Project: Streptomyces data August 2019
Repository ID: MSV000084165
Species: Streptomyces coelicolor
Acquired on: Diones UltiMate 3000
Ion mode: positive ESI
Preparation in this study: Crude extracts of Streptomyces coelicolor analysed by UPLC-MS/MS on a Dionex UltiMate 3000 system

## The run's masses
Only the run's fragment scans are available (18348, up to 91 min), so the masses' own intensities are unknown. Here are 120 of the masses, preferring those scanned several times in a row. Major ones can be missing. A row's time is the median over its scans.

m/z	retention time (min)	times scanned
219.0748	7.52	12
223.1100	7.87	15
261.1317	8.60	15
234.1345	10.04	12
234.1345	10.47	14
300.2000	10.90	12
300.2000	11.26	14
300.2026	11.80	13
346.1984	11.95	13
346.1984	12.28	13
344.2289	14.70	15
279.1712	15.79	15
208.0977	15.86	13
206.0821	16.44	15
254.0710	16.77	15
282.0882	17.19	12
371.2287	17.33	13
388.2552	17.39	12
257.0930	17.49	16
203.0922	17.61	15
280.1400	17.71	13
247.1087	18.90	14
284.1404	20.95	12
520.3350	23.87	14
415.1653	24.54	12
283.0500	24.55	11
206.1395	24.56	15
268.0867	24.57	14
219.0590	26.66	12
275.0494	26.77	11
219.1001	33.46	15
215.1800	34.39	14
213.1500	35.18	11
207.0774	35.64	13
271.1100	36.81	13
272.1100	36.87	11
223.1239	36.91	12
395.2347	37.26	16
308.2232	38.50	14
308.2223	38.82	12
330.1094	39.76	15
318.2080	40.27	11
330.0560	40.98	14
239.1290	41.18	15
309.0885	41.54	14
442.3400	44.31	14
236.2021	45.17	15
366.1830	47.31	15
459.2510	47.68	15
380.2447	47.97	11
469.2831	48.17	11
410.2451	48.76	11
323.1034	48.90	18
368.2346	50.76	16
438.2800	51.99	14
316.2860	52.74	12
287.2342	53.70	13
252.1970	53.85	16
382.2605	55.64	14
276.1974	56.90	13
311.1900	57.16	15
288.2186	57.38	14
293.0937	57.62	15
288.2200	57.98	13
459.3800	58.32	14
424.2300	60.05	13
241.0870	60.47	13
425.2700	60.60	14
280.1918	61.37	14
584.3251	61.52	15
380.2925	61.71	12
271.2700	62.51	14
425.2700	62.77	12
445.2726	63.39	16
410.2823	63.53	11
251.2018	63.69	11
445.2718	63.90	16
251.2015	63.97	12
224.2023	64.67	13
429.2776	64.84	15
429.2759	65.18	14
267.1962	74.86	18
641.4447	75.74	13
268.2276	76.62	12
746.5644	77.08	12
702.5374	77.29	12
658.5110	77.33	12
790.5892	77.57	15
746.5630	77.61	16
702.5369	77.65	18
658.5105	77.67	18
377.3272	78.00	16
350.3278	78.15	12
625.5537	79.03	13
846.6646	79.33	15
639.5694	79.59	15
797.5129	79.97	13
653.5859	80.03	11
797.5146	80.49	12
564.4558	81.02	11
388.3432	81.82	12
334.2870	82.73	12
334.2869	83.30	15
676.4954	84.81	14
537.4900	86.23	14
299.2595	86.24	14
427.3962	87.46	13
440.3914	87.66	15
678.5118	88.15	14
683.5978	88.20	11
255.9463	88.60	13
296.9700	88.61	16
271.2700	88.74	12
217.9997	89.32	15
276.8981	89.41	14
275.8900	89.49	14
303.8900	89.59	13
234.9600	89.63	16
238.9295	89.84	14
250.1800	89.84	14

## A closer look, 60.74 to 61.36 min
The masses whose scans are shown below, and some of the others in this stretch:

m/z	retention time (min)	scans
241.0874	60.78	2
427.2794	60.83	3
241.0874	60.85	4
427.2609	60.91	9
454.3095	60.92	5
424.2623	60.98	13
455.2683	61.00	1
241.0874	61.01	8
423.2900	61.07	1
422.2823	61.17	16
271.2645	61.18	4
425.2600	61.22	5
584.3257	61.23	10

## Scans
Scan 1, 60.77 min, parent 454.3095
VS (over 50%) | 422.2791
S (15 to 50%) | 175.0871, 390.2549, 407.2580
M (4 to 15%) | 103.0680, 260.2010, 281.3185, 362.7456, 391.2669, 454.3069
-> Assigned product ions: 390.2549 C25H32N3O+, 175.0871 C10H11N2O+. Ion formula probably C27H40N3O3+. (p = 0.77)

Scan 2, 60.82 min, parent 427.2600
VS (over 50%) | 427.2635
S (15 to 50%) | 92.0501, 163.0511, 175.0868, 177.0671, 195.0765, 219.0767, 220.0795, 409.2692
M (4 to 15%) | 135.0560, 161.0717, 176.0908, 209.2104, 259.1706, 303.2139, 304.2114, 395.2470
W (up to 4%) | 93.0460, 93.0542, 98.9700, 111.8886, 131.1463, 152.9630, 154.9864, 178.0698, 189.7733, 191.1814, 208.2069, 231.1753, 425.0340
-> The ion is C25H35N2O4+. A better scan would help confirm this.

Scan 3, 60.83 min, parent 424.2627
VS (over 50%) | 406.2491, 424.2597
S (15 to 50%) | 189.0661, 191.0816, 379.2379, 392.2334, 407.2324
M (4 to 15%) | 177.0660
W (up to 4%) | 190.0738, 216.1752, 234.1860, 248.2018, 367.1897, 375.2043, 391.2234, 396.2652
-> Ion formula probably C25H34N3O3+. A better scan would help confirm this.

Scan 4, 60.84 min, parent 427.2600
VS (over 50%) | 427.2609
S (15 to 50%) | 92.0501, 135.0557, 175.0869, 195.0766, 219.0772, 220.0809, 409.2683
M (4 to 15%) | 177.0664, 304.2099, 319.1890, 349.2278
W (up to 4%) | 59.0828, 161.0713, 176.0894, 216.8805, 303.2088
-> C25H35N2O4+; most likely C25H34N2O4 as [M+H]+. No structure assigned. A better scan would help confirm this. (p = 0.80)

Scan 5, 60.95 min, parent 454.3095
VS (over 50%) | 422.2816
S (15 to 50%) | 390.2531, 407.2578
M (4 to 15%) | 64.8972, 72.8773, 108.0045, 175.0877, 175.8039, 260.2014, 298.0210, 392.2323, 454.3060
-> Ion formula probably C27H40N3O3+. (p = 0.77)

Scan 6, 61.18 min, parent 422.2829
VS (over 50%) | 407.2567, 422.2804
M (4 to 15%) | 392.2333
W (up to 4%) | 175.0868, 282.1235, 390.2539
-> Ion formula probably C26H36N3O2+. A better scan would help confirm this.

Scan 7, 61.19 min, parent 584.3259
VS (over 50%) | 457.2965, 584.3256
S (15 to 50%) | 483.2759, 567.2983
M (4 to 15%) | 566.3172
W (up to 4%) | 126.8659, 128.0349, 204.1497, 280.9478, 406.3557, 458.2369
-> Neutral losses: H2O to 566.3172. Candidate ion formulas, none certain: C28H51NNaO8S+, score 0.72. Top candidate: [M+Na]+ of C28H51NO8S. Assuming C28H51NNaO8S+: assigned ions: 567.2983 C28H48NaO8S+, 566.3172 C28H49NNaO7S+.

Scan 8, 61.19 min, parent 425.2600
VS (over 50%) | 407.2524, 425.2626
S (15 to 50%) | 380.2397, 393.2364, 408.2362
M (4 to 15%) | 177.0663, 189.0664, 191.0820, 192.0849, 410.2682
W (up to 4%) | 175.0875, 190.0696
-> Neutral losses: CH3NO to 380.2397. Candidate ion formulas, none certain: C19H42N2O4PS+, score 0.17.

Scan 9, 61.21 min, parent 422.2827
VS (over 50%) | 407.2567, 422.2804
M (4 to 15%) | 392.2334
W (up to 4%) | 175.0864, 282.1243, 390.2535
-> Ion formula probably C26H36N3O2+. A better scan would help confirm this.

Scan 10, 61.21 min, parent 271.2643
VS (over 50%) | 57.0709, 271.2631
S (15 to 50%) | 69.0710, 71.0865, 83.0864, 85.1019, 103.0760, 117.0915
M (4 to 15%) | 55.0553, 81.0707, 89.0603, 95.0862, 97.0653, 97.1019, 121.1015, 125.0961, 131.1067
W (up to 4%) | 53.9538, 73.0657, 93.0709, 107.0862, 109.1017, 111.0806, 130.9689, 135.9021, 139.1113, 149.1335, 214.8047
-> Small ions: 117.0915 C6H13O2+, 103.0760 C5H11O2+, 85.1019 C6H13+, 83.0864 C6H11+, 71.0865 C5H11+.

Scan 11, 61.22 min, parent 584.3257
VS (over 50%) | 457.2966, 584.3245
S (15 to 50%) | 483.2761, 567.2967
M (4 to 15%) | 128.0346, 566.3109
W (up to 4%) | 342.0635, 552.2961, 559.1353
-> Small ions: 128.0346 C5H6NO3+. Candidate ion formulas, none certain: C33H46NO8+, score 0.41.

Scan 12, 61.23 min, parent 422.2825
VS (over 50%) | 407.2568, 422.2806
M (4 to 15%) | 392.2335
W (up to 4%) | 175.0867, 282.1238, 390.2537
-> Ion formula probably C26H36N3O2+. A better scan would help confirm this.

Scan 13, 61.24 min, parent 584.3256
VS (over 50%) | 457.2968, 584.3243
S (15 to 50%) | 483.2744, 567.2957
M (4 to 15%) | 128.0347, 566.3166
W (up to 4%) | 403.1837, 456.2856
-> Neutral losses: H2O to 566.3166. Candidate ion formulas, none certain: C28H51NNaO8S+, score 0.69. Top candidate: [M+Na]+ of C28H51NO8S. Assuming C28H51NNaO8S+: assigned ions: 566.3166 C28H49NNaO7S+, 128.0347 C5H6NO3+.

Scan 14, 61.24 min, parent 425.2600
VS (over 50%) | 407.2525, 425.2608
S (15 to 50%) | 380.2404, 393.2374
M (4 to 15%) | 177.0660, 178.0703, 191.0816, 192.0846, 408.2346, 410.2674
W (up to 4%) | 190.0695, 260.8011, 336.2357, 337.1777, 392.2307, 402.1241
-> Neutral losses: NH3 to 408.2346, CH3NO to 380.2404.

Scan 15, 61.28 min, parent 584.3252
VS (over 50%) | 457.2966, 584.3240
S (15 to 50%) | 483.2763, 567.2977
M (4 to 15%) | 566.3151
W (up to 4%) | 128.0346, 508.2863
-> Neutral losses: H2O to 566.3151. Candidate ion formulas, none certain: C28H51NNaO8S+, score 0.53. Top candidate: [M+Na]+ of C28H51NO8S. Assuming C28H51NNaO8S+: fragments: 567.2977 C28H48NaO8S+, 566.3151 C28H49NNaO7S+.

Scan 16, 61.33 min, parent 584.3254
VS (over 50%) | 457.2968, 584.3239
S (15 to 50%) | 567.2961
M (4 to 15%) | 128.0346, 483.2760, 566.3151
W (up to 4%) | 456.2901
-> Neutral losses: H2O to 566.3151. Small ions: 128.0346 C5H6NO3+.

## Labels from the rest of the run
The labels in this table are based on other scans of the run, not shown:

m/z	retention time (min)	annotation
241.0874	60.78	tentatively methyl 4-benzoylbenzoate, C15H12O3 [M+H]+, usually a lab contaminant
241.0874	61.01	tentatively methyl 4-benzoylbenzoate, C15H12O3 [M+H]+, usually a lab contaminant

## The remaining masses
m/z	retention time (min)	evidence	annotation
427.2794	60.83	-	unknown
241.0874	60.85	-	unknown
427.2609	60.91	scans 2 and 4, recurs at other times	probably C25H34N2O4 [M+H]+ (perhaps background, or a peak's tail)
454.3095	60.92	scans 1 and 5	tentatively C27H40N3O3+
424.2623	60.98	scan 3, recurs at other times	tentatively C25H34N3O3+ (perhaps background, or a peak's tail)
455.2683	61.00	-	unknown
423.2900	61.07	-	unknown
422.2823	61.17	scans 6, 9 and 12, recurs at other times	tentatively C26H36N3O2+ (perhaps background, or a peak's tail)
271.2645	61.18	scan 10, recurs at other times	unknown (perhaps background, or a peak's tail)
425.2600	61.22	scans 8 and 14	unknown
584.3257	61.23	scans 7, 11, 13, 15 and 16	unknown